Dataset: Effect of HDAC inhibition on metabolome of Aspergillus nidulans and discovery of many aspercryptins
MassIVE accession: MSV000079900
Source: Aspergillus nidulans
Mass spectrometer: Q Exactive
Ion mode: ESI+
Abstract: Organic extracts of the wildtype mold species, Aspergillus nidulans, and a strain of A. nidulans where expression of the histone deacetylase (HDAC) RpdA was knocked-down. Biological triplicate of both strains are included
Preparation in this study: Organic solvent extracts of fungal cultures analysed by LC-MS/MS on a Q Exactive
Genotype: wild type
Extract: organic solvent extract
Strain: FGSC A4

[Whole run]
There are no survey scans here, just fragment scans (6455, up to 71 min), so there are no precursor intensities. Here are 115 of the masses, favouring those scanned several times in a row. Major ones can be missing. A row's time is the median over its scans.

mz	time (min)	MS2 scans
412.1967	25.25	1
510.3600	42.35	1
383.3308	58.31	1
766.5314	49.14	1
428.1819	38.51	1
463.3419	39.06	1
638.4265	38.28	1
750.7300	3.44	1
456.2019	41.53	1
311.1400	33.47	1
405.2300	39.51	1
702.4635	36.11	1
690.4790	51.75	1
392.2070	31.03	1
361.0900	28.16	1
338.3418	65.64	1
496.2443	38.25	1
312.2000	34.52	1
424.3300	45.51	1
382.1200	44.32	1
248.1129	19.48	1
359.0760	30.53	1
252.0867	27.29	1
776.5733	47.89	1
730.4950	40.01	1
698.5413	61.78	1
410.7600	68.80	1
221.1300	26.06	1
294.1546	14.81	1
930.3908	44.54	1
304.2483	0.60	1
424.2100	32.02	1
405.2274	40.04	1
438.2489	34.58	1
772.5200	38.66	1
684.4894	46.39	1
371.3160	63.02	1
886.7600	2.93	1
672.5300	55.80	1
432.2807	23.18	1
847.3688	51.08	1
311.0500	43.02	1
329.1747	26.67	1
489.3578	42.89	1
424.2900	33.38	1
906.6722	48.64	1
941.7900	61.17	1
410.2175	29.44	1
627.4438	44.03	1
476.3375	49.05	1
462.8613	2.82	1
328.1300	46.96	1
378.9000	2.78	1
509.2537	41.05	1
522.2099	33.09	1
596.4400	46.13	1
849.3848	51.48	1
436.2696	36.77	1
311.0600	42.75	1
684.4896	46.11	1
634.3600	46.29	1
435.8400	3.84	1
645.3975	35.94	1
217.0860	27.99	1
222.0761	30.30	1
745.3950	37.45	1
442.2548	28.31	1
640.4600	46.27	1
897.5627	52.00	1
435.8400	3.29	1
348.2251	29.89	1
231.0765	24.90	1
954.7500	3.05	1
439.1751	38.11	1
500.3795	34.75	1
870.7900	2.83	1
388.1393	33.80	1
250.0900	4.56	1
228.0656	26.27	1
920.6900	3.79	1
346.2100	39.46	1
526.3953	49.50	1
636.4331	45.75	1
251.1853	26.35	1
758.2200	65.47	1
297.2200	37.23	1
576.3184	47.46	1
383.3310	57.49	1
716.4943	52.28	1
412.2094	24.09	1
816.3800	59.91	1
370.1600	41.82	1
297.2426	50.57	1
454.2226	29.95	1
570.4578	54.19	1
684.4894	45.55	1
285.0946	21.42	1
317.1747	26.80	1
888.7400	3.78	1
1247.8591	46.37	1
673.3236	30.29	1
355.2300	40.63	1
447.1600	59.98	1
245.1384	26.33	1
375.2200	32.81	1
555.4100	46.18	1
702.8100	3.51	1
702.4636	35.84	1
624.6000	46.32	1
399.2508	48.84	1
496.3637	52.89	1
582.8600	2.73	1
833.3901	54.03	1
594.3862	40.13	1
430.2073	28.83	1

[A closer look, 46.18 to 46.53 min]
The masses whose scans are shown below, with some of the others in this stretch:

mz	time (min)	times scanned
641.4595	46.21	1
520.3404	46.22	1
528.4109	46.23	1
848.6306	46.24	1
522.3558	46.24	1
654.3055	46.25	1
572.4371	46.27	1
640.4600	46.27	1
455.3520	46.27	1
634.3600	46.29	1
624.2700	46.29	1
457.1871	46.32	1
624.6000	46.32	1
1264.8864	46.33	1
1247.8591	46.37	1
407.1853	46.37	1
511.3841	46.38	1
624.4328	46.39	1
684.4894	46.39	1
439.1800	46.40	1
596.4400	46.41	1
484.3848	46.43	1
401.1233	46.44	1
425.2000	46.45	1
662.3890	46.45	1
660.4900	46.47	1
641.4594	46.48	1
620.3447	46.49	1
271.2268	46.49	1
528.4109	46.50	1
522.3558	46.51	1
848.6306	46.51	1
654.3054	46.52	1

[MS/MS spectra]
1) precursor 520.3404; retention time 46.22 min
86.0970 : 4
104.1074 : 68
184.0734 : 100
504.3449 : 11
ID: lysophosphatidylcholine; LPC 18:2; C26H50NO7P; [M+H]+.

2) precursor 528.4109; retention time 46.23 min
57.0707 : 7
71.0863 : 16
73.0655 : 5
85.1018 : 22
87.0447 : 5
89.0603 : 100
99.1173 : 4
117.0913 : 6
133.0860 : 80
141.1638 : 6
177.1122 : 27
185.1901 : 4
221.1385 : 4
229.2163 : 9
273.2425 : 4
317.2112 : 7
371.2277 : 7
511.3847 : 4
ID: [M+NH4]+ of C26H54O9; probably CCCCCCCCCCOCCOCCOCCOCCOCCOCCOCCOCCO or a near isomer. (p = 0.71)

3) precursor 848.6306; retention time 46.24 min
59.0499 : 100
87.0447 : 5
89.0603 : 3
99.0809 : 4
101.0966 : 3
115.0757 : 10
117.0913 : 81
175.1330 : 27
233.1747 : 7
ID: Likely CC(O)COC(C)COC(C)COC(C)COC(C)COC(C)COC(C)COC(C)COC(C)COC(C)COC(C)COC(C)COC(C)COC(C)CO (C42H86O15, [M+NH4]+). (p = 0.79).
Ranked candidates for C42H86O15 [M+NH4]+:
CC(O)COC(C)COC(C)COC(C)COC(C)COC(C)COC(C)COC(C)COC(C)COC(C)COC(C)COC(C)COC(C)COC(C)CO 79%
other 21%

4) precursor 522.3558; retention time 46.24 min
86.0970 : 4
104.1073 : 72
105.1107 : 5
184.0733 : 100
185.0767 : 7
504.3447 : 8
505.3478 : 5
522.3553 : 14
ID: Level 3: LPC 18:1 | C26H52NO7P | [M+H]+.

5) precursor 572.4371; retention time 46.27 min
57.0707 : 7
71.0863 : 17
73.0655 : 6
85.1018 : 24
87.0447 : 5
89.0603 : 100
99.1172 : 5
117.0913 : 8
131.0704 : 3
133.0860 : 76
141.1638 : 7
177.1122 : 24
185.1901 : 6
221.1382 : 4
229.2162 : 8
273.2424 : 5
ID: Tentatively CCCCCCCCCCOCCOCCOCCOCCOCCOCCOCCOCCOCCO or a related isomer (C28H58O10, [M+NH4]+). (p = 0.54)

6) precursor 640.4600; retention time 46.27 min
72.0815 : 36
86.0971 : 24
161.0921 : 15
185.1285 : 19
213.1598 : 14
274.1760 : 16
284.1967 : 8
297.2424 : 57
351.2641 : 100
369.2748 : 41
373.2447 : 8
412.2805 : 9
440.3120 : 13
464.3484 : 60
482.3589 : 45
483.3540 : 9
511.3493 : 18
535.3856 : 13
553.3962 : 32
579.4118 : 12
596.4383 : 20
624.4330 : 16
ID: Low-mass fragments fit 161.0921 C6H13N2O3+, 86.0971 C5H12N+, 72.0815 C4H10N+. Commonly read as 86.0971 (leucine or isoleucine immonium), though other structures fit. No confident formula. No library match.

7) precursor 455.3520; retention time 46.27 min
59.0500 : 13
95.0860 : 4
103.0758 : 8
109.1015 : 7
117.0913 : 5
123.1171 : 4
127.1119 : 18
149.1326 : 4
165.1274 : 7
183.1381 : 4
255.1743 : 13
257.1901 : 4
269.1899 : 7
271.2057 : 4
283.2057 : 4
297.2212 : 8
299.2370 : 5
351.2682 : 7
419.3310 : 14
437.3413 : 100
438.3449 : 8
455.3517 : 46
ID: Composition C30H47O3+; not identified further. (p = 0.99)

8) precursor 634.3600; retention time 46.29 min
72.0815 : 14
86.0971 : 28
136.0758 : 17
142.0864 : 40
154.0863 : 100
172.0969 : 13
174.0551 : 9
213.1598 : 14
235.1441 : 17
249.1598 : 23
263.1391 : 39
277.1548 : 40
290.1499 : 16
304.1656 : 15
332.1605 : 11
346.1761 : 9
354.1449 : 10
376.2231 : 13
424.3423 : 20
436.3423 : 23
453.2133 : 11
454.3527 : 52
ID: Ion C35H48N5O6+, likely [M+H]+ of C35H47N5O6; structure open. (p = 0.82) Class: Carboxylic acids and derivatives. A better scan would help confirm this.

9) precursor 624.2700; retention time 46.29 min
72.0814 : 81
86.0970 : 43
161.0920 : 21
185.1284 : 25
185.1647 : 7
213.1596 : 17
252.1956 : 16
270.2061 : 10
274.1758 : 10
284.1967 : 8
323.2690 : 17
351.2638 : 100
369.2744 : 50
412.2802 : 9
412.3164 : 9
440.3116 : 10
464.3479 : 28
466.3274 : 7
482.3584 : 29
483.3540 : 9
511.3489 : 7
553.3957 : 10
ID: Low-mass fragments fit 161.0920 C6H13N2O3+, 86.0970 C5H12N+, 72.0814 C4H10N+. Commonly read as 86.0970 (leucine or isoleucine immonium), though other structures fit. No confident formula. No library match.

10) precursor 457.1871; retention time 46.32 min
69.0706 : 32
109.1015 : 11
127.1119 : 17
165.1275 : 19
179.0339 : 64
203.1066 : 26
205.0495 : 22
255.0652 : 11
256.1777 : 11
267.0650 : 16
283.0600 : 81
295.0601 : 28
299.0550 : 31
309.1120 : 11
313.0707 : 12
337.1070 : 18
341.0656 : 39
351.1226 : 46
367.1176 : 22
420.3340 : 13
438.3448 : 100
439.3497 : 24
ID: Low-mass fragments fit 109.1015 C8H13+, 69.0706 C5H9+. No confident formula. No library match.

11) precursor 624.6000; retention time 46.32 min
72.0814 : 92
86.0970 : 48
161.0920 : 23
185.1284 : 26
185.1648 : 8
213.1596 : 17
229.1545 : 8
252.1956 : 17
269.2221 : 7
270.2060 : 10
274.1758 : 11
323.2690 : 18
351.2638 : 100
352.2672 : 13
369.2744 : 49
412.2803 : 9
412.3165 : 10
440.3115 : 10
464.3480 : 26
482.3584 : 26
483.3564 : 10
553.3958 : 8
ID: Low-mass fragments fit 161.0920 C6H13N2O3+, 86.0970 C5H12N+, 72.0814 C4H10N+. Commonly read as 86.0970 (leucine or isoleucine immonium), though other structures fit. No confident formula. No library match.

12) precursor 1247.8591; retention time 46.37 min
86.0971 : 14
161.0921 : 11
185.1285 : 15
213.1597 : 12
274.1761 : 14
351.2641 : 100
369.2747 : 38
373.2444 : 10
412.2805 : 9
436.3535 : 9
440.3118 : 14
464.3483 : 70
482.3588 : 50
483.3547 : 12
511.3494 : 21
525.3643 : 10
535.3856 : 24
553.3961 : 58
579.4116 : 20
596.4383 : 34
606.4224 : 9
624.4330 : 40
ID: Composition C64H115N10O14+; not identified further. (p = 0.99).
Ranked candidates for C32H57N5O7 [2M+H]+:
emericellamide F, CCCCCCCCC(C)C1CC(=O)NCC(=O)NC(C(C)C)C(=O)NC(CC(C)C)C(=O)NC(C)C(=O)NC(C)C(=O)O1 14%
emericellamide E, CCCCCCCCCC1OC(=O)C(C)NC(=O)C(C)NC(=O)C(CC(C)C)NC(=O)C(C(C)C)NC(=O)CNC(=O)C1C 3%
other 83%

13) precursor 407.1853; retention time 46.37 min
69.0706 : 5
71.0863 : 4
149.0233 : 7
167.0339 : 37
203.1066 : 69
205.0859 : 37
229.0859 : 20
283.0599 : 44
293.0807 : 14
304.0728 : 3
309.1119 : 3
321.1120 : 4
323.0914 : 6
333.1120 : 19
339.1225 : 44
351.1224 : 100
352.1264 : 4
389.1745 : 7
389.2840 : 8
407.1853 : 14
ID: Ion C25H27O5+, likely [M+H]+ of C25H26O5; structure open. (p = 0.93)

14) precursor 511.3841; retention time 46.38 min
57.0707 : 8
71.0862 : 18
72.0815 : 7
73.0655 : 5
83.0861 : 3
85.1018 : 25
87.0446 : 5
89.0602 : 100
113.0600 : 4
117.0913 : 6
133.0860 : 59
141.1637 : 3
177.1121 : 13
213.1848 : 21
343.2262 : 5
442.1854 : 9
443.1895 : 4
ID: Ion C26H55O9+, likely [M+H]+ of C26H54O9; structure open. (p = 0.92).
Ranked candidates for C26H54O9 [M+H]+:
CCCCCCCCCCOCCOCCOCCOCCOCCOCCOCCOCCO 26%
other 74%

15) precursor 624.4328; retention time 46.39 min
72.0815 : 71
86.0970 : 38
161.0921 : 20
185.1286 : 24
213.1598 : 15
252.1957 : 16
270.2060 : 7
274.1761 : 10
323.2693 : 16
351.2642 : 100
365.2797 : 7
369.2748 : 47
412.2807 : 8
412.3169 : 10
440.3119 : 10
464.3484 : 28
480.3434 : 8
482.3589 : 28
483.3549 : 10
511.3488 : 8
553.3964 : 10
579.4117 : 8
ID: Composition C32H58N5O7+; not identified further. (p = 1.00)

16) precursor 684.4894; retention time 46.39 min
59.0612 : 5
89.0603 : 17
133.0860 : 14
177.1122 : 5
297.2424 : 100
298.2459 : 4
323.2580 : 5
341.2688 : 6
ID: Ion C34H70NO12+, likely [M+NH4]+ of C34H66O12; structure open. (p = 0.86)

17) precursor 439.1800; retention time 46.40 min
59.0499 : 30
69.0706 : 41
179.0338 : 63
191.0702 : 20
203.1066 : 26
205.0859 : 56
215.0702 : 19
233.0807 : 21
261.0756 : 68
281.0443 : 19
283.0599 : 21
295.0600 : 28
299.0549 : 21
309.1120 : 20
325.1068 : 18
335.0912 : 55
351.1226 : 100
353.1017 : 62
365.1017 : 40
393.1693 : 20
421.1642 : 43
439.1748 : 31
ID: Reads as metal adduct ion. (p = 0.59)

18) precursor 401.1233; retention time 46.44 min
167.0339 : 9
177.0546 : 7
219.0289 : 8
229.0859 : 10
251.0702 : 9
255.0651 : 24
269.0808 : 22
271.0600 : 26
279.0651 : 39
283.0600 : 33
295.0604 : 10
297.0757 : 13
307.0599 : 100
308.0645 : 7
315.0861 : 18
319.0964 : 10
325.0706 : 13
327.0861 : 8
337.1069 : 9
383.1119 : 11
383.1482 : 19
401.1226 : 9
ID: Composition C21H21O8+; not identified further. (p = 0.98)

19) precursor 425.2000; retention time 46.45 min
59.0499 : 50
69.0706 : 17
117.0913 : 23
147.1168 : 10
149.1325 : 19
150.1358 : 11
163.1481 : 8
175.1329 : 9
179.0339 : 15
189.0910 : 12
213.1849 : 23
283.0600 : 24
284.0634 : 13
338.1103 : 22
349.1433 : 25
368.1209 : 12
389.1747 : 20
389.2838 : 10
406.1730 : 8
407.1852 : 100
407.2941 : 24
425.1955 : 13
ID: Low-mass fragments fit 149.1325 C11H17+, 147.1168 C11H15+, 117.0913 C6H13O2+, 69.0706 C5H9+, 59.0499 C3H7O+. No confident formula. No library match.

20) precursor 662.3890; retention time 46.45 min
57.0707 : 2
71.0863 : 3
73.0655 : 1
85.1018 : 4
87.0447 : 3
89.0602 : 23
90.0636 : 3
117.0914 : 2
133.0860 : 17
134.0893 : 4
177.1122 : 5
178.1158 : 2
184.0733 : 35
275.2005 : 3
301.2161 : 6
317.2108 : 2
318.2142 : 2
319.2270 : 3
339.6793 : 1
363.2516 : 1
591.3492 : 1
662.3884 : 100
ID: Low-mass fragments fit 89.0602 C4H9O2+, 87.0447 C4H7O2+, 85.1018 C6H13+, 71.0863 C5H11+, 57.0707 C4H9+. Commonly read as 89.0602 (polyethylene glycol unit), though other structures fit. No confident formula. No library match.

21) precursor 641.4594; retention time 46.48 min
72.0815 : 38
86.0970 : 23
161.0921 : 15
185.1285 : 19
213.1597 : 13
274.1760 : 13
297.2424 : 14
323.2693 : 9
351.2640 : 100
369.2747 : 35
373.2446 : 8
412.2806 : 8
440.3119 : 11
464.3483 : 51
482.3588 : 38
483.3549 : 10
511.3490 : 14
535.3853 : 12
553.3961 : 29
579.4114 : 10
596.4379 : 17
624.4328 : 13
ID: Precursor loses NH3 to 624.4328, CH3NO to 596.4379. Ion C32H61N6O7+, likely [M+NH4]+ of C32H57N5O7; structure open. (p = 1.00). Class: Peptidomimetics.
Ranked candidates for C32H57N5O7 [M+NH4]+:
emericellamide F, CCCCCCCCC(C)C1CC(=O)NCC(=O)NC(C(C)C)C(=O)NC(CC(C)C)C(=O)NC(C)C(=O)NC(C)C(=O)O1 7%
emericellamide E, CCCCCCCCCC1OC(=O)C(C)NC(=O)C(C)NC(=O)C(CC(C)C)NC(=O)C(C(C)C)NC(=O)CNC(=O)C1C 3%
other 90%

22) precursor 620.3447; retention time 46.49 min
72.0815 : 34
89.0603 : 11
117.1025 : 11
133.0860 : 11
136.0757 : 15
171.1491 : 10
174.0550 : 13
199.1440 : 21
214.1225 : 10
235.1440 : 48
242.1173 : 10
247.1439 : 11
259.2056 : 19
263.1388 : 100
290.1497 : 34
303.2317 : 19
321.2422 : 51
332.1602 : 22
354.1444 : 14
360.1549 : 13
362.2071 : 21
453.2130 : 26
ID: Ion C34H46N5O6+, likely [M+H]+ of C34H45N5O6; structure open. (p = 0.81).
Ranked candidates for C34H45N5O6 [M+H]+:
C=CC(C)(C)Nc1ccccc1C(=O)CC1NC(=O)C(C(C)C)NC(=O)C(C(C)C)NC(=O)C(Cc2ccc(O)cc2)NC1=O (in silico) 12%
other 88%

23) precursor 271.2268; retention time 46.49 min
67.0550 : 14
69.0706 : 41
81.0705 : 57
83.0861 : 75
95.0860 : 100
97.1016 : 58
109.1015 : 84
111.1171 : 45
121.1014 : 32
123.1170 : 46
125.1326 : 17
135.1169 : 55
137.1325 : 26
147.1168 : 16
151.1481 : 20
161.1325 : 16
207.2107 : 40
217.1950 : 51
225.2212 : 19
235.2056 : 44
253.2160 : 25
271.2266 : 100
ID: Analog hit: FA 16:1 | [M+H]+ | delta +15.9949 | +O. Formula C16H30O3, [M+H]+. The formula is firmer than the structure.

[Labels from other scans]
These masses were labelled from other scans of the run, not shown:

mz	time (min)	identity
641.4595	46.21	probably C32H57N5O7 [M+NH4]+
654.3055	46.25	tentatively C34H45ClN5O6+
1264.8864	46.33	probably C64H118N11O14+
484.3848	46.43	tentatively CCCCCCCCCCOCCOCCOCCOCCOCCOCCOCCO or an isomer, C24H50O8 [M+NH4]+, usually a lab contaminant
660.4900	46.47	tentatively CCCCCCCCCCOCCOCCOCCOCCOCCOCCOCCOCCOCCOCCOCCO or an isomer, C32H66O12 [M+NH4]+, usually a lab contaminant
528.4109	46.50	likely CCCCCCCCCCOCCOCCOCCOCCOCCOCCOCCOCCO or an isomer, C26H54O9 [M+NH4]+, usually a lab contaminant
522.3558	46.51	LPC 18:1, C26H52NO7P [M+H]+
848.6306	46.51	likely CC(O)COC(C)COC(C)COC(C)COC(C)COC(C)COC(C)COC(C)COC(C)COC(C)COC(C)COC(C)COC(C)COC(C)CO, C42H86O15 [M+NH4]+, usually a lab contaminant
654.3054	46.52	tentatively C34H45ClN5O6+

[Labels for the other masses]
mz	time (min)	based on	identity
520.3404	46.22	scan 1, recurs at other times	LPC 18:2, C26H50NO7P [M+H]+ (perhaps background, or a peak's tail)
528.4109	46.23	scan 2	likely CCCCCCCCCCOCCOCCOCCOCCOCCOCCOCCOCCO or an isomer, C26H54O9 [M+NH4]+, usually a lab contaminant
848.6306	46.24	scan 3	likely CC(O)COC(C)COC(C)COC(C)COC(C)COC(C)COC(C)COC(C)COC(C)COC(C)COC(C)COC(C)COC(C)COC(C)CO, C42H86O15 [M+NH4]+, usually a lab contaminant
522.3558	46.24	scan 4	LPC 18:1, C26H52NO7P [M+H]+
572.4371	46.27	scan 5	tentatively CCCCCCCCCCOCCOCCOCCOCCOCCOCCOCCOCCOCCO or an isomer, C28H58O10 [M+NH4]+, usually a lab contaminant
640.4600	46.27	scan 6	unassigned
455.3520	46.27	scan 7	C30H47O3+
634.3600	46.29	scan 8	probably C35H47N5O6 [M+H]+
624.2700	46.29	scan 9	unassigned
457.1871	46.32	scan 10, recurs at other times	unassigned (perhaps background, or a peak's tail)
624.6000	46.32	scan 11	unassigned
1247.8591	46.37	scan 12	C64H115N10O14+
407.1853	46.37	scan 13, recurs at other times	probably C25H26O5 [M+H]+ (perhaps background, or a peak's tail)
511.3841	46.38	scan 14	probably C26H54O9 [M+H]+
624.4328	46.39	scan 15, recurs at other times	C32H58N5O7+ (perhaps background, or a peak's tail)
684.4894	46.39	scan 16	probably C34H66O12 [M+NH4]+
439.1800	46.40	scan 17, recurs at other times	probably a metal adduct ion (perhaps background, or a peak's tail)
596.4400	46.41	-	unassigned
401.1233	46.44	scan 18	C21H21O8+
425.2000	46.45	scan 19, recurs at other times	unassigned (perhaps background, or a peak's tail)
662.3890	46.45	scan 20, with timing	probably [M+K]+ of the molecule that gives 641.4594 (C32H57N5O7)
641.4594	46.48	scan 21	probably C32H57N5O7 [M+NH4]+
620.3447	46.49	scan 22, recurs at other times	probably C34H45N5O6 [M+H]+ (perhaps background, or a peak's tail)
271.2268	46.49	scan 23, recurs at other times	probably C16H30O3 [M+H]+ (perhaps background, or a peak's tail)

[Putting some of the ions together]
- At 46.48 min, 2 masses probably come from one molecule, C32H57N5O7: 641.4594 [M+NH4]+ and 662.3890 [M+K]+.